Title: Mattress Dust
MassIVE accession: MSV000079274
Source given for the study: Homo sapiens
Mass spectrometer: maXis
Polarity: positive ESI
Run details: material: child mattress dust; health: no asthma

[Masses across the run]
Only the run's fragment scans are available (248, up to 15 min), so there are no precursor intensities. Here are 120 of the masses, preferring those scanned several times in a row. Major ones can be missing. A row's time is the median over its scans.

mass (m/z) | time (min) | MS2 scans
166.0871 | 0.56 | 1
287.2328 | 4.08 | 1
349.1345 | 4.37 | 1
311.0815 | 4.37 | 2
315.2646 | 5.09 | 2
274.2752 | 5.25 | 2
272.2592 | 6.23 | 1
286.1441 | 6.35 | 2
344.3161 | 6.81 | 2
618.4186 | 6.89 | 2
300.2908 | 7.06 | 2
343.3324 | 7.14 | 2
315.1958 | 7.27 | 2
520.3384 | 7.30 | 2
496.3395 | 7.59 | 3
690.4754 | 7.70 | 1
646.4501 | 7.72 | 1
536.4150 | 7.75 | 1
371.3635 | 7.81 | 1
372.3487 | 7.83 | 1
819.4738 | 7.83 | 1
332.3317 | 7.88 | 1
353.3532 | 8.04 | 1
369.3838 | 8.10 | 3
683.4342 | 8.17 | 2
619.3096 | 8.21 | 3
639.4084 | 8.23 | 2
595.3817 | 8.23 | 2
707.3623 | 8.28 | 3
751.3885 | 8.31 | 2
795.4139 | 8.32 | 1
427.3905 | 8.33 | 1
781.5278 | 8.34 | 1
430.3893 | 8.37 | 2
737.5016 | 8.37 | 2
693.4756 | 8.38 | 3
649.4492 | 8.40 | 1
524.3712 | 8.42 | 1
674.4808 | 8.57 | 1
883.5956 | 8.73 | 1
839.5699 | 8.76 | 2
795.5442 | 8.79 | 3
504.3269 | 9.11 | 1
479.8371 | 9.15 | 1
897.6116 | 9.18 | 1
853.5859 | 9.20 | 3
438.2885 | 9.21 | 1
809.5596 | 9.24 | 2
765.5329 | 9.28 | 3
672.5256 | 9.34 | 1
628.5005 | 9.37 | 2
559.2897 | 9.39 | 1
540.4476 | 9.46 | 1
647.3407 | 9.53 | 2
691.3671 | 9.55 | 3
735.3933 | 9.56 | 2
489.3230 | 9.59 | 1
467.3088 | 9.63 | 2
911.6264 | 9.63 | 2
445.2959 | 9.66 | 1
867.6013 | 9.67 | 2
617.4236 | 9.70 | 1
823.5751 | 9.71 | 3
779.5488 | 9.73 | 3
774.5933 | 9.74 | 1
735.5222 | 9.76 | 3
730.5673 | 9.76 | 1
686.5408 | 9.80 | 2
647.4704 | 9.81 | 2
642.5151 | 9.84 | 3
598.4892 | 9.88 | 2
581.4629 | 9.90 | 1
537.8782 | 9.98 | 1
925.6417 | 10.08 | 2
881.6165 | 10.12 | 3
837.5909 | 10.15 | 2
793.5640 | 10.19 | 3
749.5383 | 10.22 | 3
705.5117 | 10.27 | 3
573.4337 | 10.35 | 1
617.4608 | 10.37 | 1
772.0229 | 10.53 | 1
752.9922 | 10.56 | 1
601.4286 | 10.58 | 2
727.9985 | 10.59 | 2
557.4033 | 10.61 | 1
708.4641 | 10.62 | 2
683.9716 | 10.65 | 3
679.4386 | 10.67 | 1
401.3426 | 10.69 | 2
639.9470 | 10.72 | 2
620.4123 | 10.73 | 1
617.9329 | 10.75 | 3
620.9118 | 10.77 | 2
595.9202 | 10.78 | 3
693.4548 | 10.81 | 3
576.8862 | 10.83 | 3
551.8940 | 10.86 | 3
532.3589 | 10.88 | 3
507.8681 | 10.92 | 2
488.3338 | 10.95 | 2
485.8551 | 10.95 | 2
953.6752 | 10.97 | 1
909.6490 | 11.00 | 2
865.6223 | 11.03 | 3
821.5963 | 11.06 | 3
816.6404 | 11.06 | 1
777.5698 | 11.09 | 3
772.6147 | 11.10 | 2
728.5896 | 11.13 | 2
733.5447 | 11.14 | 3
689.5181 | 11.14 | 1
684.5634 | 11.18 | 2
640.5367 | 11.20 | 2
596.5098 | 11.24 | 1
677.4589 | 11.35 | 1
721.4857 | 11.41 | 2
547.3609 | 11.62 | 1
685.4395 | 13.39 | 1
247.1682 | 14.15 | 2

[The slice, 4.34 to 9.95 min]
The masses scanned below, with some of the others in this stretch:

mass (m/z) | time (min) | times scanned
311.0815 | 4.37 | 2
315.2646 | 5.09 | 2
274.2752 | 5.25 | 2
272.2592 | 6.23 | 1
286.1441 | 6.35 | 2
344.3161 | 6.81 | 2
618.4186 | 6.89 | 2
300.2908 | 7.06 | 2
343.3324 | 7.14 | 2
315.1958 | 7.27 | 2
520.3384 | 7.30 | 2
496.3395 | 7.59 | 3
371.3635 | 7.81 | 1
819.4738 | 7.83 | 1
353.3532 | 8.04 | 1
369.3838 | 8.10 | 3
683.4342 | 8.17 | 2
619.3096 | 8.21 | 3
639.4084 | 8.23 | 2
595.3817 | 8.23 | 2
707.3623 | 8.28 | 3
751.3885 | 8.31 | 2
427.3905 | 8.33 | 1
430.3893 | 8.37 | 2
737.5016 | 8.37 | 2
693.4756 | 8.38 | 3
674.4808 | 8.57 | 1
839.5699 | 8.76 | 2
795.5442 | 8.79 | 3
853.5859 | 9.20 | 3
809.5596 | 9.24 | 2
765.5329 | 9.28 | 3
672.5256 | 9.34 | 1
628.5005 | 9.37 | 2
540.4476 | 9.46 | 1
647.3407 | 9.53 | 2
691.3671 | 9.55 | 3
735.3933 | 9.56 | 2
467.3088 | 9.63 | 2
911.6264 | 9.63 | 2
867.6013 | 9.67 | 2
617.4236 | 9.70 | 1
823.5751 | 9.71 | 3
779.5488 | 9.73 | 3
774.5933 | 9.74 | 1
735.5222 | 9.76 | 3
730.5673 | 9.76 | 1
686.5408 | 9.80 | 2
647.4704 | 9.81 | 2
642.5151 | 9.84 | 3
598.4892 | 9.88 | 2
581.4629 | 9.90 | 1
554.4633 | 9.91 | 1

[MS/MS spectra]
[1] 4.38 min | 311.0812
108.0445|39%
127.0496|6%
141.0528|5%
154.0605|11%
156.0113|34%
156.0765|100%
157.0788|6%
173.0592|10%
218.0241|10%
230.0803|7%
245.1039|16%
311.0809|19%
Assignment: Likely Sulfadimethoxine, COc1cc(NS(=O)(=O)c2ccc(N)cc2)nc(OC)n1 (C12H14N4O4S, [M+H]+). Estimated probability 0.77. Class: Benzene and substituted derivatives.
Candidates for C12H14N4O4S [M+H]+, with the chance of each: Sulfadimethoxine, COc1cc(NS(=O)(=O)c2ccc(N)cc2)nc(OC)n1 77%; sulphamoprine, COc1cc(OC)nc(NS(=O)(=O)c2ccc(N)cc2)n1 9%; Sulfadoxine, COc1ncnc(NS(=O)(=O)c2ccc(N)cc2)c1OC 5%; something else 9%
Peak formulas, by exact mass: m/z 108.0445 C6H6NO+; m/z 127.0496 C5H7N2O2+; m/z 154.0605 C6H8N3O2+ from *Nc1cc(OC)nc(OC)n1; m/z 156.0113 C6H6NO2S+ from *S(=O)(=O)c1ccc(N)cc1; m/z 156.0765 C6H10N3O2+ from *Nc1cc(OC)nc(OC)n1; m/z 218.0241 C6H8N3O4S+ from *S(=O)(=O)Nc1cc(OC)nc(OC)n1; m/z 245.1039 C12H13N4O2+ loss of H2O2S; m/z 311.0809 C12H15N4O4S+ (precursor)

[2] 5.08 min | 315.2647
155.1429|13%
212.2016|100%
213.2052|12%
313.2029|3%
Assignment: Tentatively 2-[3-(decanoylamino)propyl-dimethylazaniumyl]acetate, CCCCCCCCCC(=O)NCCC[N+](C)(C)CC(=O)[O-] (C17H34N2O3, [M+H]+). Estimated probability 0.54.
Candidates for C17H34N2O3 [M+H]+, with the chance of each: 2-[3-(decanoylamino)propyl-dimethylazaniumyl]acetate, CCCCCCCCCC(=O)NCCC[N+](C)(C)CC(=O)[O-] 54%; something else 46%
Peak formulas, by exact mass: m/z 155.1429 C10H19O+; m/z 212.2016 C13H26NO+

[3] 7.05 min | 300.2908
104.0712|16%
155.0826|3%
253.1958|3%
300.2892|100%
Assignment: Tentative composition C18H38NO2+. Estimated probability 0.70.
Peak formulas, by exact mass: m/z 104.0712 C4H10NO2+; m/z 300.2892 C18H38NO2+ (precursor)

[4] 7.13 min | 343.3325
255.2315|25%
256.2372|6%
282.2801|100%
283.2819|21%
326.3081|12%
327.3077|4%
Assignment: Likely formula C20H42N2O2 ([M+H]+, ion C20H43N2O2+). Estimated probability 0.99.
Peak formulas, by exact mass: m/z 255.2315 C16H31O2+ loss of C4H12N2; m/z 282.2801 C18H36NO+ loss of C2H7NO; m/z 326.3081 C20H40NO2+ loss of NH3

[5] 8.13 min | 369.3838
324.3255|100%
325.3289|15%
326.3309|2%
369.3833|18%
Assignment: [M+H]+ of C23H48N2O; probably Stearamidopropyl dimethylamine, CCCCCCCCCCCCCCCCCC(=O)NCCCN(C)C or a near isomer. Estimated probability 0.80. Class: Fatty Acyls.
Peak formulas, by exact mass: m/z 324.3255 C21H42NO+ loss of C2H7N; m/z 369.3833 C23H49N2O+ (precursor)

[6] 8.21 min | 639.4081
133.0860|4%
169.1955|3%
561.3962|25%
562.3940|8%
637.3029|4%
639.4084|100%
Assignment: Tentative composition C33H60NaO10+. A better scan would help confirm this.

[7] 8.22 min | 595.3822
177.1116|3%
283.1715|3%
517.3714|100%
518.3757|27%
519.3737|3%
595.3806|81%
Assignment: Tentative composition C33H55O9+. A better scan would help confirm this.

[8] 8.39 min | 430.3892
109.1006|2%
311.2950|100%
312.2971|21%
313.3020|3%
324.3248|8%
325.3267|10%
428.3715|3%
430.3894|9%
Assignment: Tentatively bis(2-hydroxyethyl)-methyl-(2-octadecanoyloxyethyl)azanium, CCCCCCCCCCCCCCCCCC(=O)OCC[N+](C)(CCO)CCO or a related isomer (C25H52NO4, [M]+). Estimated probability 0.61.
Peak formulas, by exact mass: m/z 311.2950 C20H39O2+; m/z 324.3248 C21H42NO+; m/z 430.3894 C25H52NO4+ (precursor)

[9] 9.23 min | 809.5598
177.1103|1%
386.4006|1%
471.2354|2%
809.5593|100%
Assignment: Ion formula C40H82NaO14+; adduct and structure open. This ion alone may not settle the call.

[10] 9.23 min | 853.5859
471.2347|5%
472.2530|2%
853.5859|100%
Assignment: Ion formula C42H86NaO15+; adduct and structure open. This ion alone may not settle the call.

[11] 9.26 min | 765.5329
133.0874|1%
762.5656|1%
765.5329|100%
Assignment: Tentative composition C38H78NaO13+. This ion alone may not settle the call. Estimated probability 0.72.

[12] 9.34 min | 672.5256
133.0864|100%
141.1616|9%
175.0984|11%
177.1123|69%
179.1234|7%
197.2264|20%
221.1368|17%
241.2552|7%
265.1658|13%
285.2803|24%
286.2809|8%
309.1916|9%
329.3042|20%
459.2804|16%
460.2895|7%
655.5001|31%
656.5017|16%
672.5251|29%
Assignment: Tentatively CCCCCCCCCCCCCCOCCOCCOCCOCCOCCOCCOCCOCCOCCOCCO or a related isomer (C34H70O11, [M+NH4]+). Estimated probability 0.51. Class: Organooxygen compounds.
Peak formulas, by exact mass: m/z 197.2264 C14H29+; m/z 221.1368 C10H21O5+; m/z 241.2552 C16H33O+; m/z 265.1658 C12H25O6+; m/z 285.2803 C18H37O2+; m/z 309.1916 C14H29O7+; m/z 329.3042 C20H41O3+; m/z 459.2804 C20H43O11+; m/z 655.5001 C34H71O11+ loss of NH3; m/z 656.5017 C33H70NO11+ loss of CH4; m/z 672.5251 C34H74NO11+ (precursor)

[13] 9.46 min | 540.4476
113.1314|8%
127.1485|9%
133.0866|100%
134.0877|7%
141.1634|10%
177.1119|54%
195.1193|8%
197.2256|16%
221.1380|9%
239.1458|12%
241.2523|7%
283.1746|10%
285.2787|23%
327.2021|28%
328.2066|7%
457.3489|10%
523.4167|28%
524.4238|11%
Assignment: Likely formula C28H58O8 ([M+NH4]+, ion C28H62NO8+). Estimated probability 0.83. Class: Organooxygen compounds. A better scan would help confirm this.
Candidates for C28H58O8 [M+NH4]+, with the chance of each: CCCCCCCCCCCCCCOCCOCCOCCOCCOCCOCCOCCO 36%; something else 64%
Peak formulas, by exact mass: m/z 113.1314 C8H17+; m/z 127.1485 C9H19+; m/z 141.1634 C10H21+; m/z 197.2256 C14H29+; m/z 241.2523 C16H33O+; m/z 283.1746 C12H27O7+; m/z 285.2787 C18H37O2+; m/z 327.2021 C14H31O8+; m/z 523.4167 C28H59O8+ loss of NH3

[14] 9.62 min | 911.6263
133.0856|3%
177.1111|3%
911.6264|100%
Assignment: Likely formula C45H92O16 ([M+Na]+, ion C45H92NaO16+). This ion alone may not settle the call. Estimated probability 0.84.

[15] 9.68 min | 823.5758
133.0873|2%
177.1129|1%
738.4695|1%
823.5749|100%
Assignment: Likely formula C41H84O14 ([M+Na]+, ion C41H84NaO14+). Estimated probability 0.80. Class: Organooxygen compounds. This ion alone may not settle the call.

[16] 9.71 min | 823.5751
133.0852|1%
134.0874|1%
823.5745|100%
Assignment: Likely formula C41H84O14 ([M+Na]+, ion C41H84NaO14+). Estimated probability 0.84. Class: Organooxygen compounds. This ion alone may not settle the call.

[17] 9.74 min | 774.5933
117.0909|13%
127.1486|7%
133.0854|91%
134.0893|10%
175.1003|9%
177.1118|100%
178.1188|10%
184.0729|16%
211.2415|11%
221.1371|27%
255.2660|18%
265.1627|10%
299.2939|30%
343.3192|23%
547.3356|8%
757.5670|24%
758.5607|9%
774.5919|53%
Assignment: [M+NH4]+ of C39H80O13; probably CCCCCCCCCCCCCCCOCCOCCOCCOCCOCCOCCOCCOCCOCCOCCOCCOCCO or a near isomer. Estimated probability 0.74. Class: Organooxygen compounds.
Peak formulas, by exact mass: m/z 117.0909 C6H13O2+; m/z 127.1486 C9H19+; m/z 211.2415 C15H31+; m/z 221.1371 C10H21O5+; m/z 255.2660 C17H35O+; m/z 265.1627 C12H25O6+; m/z 299.2939 C19H39O2+; m/z 343.3192 C21H43O3+; m/z 547.3356 C24H51O13+; m/z 757.5670 C39H81O13+ loss of NH3; m/z 758.5607 C38H80NO13+ loss of CH4; m/z 774.5919 C39H84NO13+ (precursor)

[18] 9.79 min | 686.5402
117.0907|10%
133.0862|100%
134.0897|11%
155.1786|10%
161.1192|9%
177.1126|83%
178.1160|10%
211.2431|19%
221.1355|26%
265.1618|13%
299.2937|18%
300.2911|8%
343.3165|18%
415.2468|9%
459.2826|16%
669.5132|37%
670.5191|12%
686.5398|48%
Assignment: Likely formula C35H72O11 ([M+NH4]+, ion C35H76NO11+). A better scan would help confirm this. Estimated probability 0.77.
Candidates for C35H72O11 [M+NH4]+, with the chance of each: CCCCCCCCCCCCCCCOCCOCCOCCOCCOCCOCCOCCOCCOCCOCCO 33%; something else 67%
Peak formulas, by exact mass: m/z 117.0907 C6H13O2+; m/z 155.1786 C11H23+; m/z 211.2431 C15H31+; m/z 265.1618 C12H25O6+; m/z 299.2937 C19H39O2+; m/z 300.2911 C18H38NO2+; m/z 343.3165 C21H43O3+; m/z 459.2826 C20H43O11+; m/z 669.5132 C35H73O11+ loss of NH3; m/z 686.5398 C35H76NO11+ (precursor)

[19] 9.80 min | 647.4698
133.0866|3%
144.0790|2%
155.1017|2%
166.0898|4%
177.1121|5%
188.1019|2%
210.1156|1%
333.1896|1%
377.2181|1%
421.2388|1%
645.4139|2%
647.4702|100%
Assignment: Likely formula C33H68O10 ([M+Na]+, ion C33H68NaO10+). Estimated probability 0.75.
Candidates for C33H68O10 [M+Na]+, with the chance of each: CCCCCCCCCCCCCCCOCCOCCOCCOCCOCCOCCOCCOCCOCCO 39%; CCCCCCCCCCCCCOCCOCCOCCOCCOCCOCCOCCOCCOCCOCC 12%; CCCCCCCCCCCCOCC(C)OCC(C)OCC(C)OCCOCCOCCOCCOCCOCCO 5%; something else 44%
Peak formulas, by exact mass: m/z 377.2181 C16H34NaO8+; m/z 421.2388 C18H38NaO9+; m/z 647.4702 C33H68NaO10+ (precursor)

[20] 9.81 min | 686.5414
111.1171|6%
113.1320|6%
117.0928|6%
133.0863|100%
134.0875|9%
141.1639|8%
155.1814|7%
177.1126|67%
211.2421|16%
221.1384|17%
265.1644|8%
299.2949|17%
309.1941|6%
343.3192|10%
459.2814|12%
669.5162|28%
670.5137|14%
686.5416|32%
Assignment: Likely formula C35H72O11 ([M+NH4]+, ion C35H76NO11+). Estimated probability 0.90. Class: Organooxygen compounds.
Candidates for C35H72O11 [M+NH4]+, with the chance of each: CCCCCCCCCCCCCCCOCCOCCOCCOCCOCCOCCOCCOCCOCCOCCO 52%; something else 48%
Peak formulas, by exact mass: m/z 111.1171 C8H15+; m/z 113.1320 C8H17+; m/z 117.0928 C6H13O2+; m/z 141.1639 C10H21+; m/z 211.2421 C15H31+; m/z 221.1384 C10H21O5+; m/z 265.1644 C12H25O6+; m/z 299.2949 C19H39O2+; m/z 343.3192 C21H43O3+; m/z 459.2814 C20H43O11+; m/z 669.5162 C35H73O11+ loss of NH3; m/z 670.5137 C34H72NO11+ loss of CH4; m/z 686.5416 C35H76NO11+ (precursor)

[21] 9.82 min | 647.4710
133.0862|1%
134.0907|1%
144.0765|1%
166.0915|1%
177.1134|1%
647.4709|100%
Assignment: Likely formula C33H68O10 ([M+Na]+, ion C33H68NaO10+). A better scan would help confirm this. Estimated probability 0.71.
Candidates for C33H68O10 [M+Na]+, with the chance of each: CCCCCCCCCCCCCCCOCCOCCOCCOCCOCCOCCOCCOCCOCCO 15%; CCCCCCCCCCCCOCC(C)OCC(C)OCC(C)OCCOCCOCCOCCOCCOCCO 6%; CCCCCCCCCCCCCOCCOCCOCCOCCOCCOCCOCCOCCOCCOCC 5%; something else 74%

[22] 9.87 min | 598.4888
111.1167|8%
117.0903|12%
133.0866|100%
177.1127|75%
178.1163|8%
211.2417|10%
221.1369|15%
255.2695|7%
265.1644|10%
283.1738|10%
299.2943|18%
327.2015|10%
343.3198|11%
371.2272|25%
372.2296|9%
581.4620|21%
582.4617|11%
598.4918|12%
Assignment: Tentatively CCCCCCCCCCCCCCCOCCOCCOCCOCCOCCOCCOCCOCCO or a related isomer (C31H64O9, [M+NH4]+). Estimated probability 0.51. Class: Organooxygen compounds.
Candidates for C31H64O9 [M+NH4]+, with the chance of each: CCCCCCCCCCCCCCCOCCOCCOCCOCCOCCOCCOCCOCCO 41%; something else 59%
Peak formulas, by exact mass: m/z 111.1167 C8H15+; m/z 117.0903 C6H13O2+; m/z 211.2417 C15H31+; m/z 255.2695 C17H35O+; m/z 265.1644 C12H25O6+; m/z 283.1738 C12H27O7+; m/z 299.2943 C19H39O2+; m/z 327.2015 C14H31O8+; m/z 371.2272 C16H35O9+; m/z 581.4620 C31H65O9+ loss of NH3; m/z 582.4617 C30H64NO9+ loss of CH4; m/z 598.4918 C31H68NO9+ (precursor)

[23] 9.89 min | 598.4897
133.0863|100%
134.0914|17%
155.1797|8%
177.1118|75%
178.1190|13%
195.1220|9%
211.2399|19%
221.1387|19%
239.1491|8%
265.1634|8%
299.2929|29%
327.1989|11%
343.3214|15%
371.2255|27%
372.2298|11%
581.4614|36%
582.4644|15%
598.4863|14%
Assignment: Tentatively CCCCCCCCCCCCCCCOCCOCCOCCOCCOCCOCCOCCOCCO or a related isomer (C31H64O9, [M+NH4]+). Estimated probability 0.51. Class: Organooxygen compounds.
Candidates for C31H64O9 [M+NH4]+, with the chance of each: CCCCCCCCCCCCCCCOCCOCCOCCOCCOCCOCCOCCOCCO 41%; something else 59%
Peak formulas, by exact mass: m/z 155.1797 C11H23+; m/z 195.1220 C8H19O5+; m/z 211.2399 C15H31+; m/z 239.1491 C10H23O6+; m/z 265.1634 C12H25O6+; m/z 299.2929 C19H39O2+; m/z 371.2255 C16H35O9+; m/z 581.4614 C31H65O9+ loss of NH3; m/z 598.4863 C31H68NO9+ (precursor)

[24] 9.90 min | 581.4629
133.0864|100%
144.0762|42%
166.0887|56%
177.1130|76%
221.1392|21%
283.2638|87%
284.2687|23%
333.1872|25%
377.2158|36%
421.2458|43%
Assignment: Elutes with scan 22, and together they fit one molecule, C31H64O9, as [M+NH4]+ there and [M+H]+ here. That would make the ion C31H65O9+.
Candidates for C31H64O9 [M+H]+, with the chance of each: CCCCCCCCCCCCCCCOCCOCCOCCOCCOCCOCCOCCOCCO 49%; something else 51%
Peak formulas, by exact mass: m/z 283.2638 C18H35O2+

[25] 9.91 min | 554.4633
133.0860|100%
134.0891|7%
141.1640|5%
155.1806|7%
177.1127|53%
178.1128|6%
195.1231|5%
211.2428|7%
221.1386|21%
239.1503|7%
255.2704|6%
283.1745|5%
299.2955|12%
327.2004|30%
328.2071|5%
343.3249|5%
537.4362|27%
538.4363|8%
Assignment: Tentatively CCCCCCCCCCCCCCCOCCOCCOCCOCCOCCOCCOCCO or a related isomer (C29H60O8, [M+NH4]+). Estimated probability 0.55. Class: Organooxygen compounds.
Peak formulas, by exact mass: m/z 141.1640 C10H21+; m/z 155.1806 C11H23+; m/z 195.1231 C8H19O5+; m/z 211.2428 C15H31+; m/z 239.1503 C10H23O6+; m/z 255.2704 C17H35O+; m/z 283.1745 C12H27O7+; m/z 299.2955 C19H39O2+; m/z 327.2004 C14H31O8+; m/z 537.4362 C29H61O8+ loss of NH3; m/z 538.4363 C28H60NO8+ loss of CH4

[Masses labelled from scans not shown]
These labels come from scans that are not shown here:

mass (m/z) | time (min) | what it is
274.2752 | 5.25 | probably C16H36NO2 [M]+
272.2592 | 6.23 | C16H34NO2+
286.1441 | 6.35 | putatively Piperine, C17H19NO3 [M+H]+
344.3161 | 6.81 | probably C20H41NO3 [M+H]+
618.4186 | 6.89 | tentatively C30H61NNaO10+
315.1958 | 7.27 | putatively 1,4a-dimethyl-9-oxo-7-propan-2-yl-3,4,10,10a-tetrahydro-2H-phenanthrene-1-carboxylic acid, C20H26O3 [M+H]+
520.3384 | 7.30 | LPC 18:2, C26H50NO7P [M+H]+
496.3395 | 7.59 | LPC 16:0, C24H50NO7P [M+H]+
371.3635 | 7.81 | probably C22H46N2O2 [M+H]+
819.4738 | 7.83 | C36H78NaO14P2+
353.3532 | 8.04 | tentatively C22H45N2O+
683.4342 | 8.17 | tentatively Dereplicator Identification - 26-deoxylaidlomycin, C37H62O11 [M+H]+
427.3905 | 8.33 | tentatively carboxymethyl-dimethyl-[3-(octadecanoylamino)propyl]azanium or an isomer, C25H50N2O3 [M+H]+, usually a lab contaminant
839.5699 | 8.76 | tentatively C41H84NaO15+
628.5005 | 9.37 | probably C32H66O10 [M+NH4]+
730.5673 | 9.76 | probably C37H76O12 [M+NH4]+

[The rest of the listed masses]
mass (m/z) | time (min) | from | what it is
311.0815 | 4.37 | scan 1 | likely Sulfadimethoxine, C12H14N4O4S [M+H]+, often an added standard
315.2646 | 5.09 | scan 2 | tentatively 2-[3-(decanoylamino)propyl-dimethylazaniumyl]acetate, C17H34N2O3 [M+H]+, usually a lab contaminant
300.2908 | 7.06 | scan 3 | tentatively C18H38NO2+
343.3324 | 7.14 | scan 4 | probably C20H42N2O2 [M+H]+
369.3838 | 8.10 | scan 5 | likely Stearamidopropyl dimethylamine or an isomer, C23H48N2O [M+H]+, usually a lab contaminant
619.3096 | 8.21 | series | likely an ethoxylated polymer, in a series with steps of C2H4O
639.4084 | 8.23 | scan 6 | tentatively C33H60NaO10+
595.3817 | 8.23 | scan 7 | tentatively C33H55O9+
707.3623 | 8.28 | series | likely an ethoxylated polymer, in a series with steps of C2H4O
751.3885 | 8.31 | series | likely an ethoxylated polymer, in a series with steps of C2H4O
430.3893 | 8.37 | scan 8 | tentatively bis(2-hydroxyethyl)-methyl-(2-octadecanoyloxyethyl)azanium or an isomer, C25H52NO4 [M]+, usually a lab contaminant
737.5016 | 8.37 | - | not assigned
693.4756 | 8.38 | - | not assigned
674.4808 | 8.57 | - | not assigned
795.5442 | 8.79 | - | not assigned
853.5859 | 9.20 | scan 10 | probably C42H86NaO15+
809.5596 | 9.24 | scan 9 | probably C40H82NaO14+
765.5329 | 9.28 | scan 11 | tentatively C38H78NaO13+
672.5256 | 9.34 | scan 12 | tentatively CCCCCCCCCCCCCCOCCOCCOCCOCCOCCOCCOCCOCCOCCOCCO or an isomer, C34H70O11 [M+NH4]+, usually a lab contaminant
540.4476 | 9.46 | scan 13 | probably C28H58O8 [M+NH4]+
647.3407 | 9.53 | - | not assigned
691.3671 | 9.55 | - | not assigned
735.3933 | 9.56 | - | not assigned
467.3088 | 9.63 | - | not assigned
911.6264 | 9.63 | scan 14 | probably C45H92O16 [M+Na]+
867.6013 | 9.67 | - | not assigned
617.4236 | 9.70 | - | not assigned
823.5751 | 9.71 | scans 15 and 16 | probably C41H84O14 [M+Na]+
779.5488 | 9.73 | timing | probably [M+Na]+ of the molecule that gives 774.5933 (C39H80O13), usually a lab contaminant
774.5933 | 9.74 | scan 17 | likely CCCCCCCCCCCCCCCOCCOCCOCCOCCOCCOCCOCCOCCOCCOCCOCCOCCO or an isomer, C39H80O13 [M+NH4]+, usually a lab contaminant
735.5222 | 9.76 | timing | probably [M+Na]+ of the molecule that gives 730.5673 (C37H76O12)
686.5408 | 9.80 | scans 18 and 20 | probably C35H72O11 [M+NH4]+
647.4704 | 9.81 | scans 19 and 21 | probably C33H68O10 [M+Na]+
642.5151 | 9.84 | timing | probably [M+NH4]+ of the molecule that gives 647.4704 (C33H68O10)
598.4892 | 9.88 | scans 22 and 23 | tentatively CCCCCCCCCCCCCCCOCCOCCOCCOCCOCCOCCOCCOCCO or an isomer, C31H64O9 [M+NH4]+, usually a lab contaminant
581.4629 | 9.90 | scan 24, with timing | probably [M+H]+ of the molecule that gives 598.4892 (tentatively CCCCCCCCCCCCCCCOCCOCCOCCOCCOCCOCCOCCOCCO or an isomer), usually a lab contaminant
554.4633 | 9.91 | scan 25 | tentatively CCCCCCCCCCCCCCCOCCOCCOCCOCCOCCOCCOCCO or an isomer, C29H60O8 [M+NH4]+, usually a lab contaminant

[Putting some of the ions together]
- At 9.74 min, 2 masses probably come from one molecule, likely CCCCCCCCCCCCCCCOCCOCCOCCOCCOCCOCCOCCOCCOCCOCCOCCOCCO or an isomer (C39H80O13), usually a lab contaminant: 774.5933 [M+NH4]+ and 779.5488 [M+Na]+.
- At 9.76 min, 2 masses probably come from one molecule, C37H76O12: 730.5673 [M+NH4]+ and 735.5222 [M+Na]+.
- At 9.81 min, 2 masses probably come from one molecule, C33H68O10: 647.4704 [M+Na]+ and 642.5151 [M+NH4]+.
- At 9.88 min, 2 masses probably come from one molecule, tentatively CCCCCCCCCCCCCCCOCCOCCOCCOCCOCCOCCOCCOCCO or an isomer (C31H64O9), usually a lab contaminant: 598.4892 [M+NH4]+ and 581.4629 [M+H]+.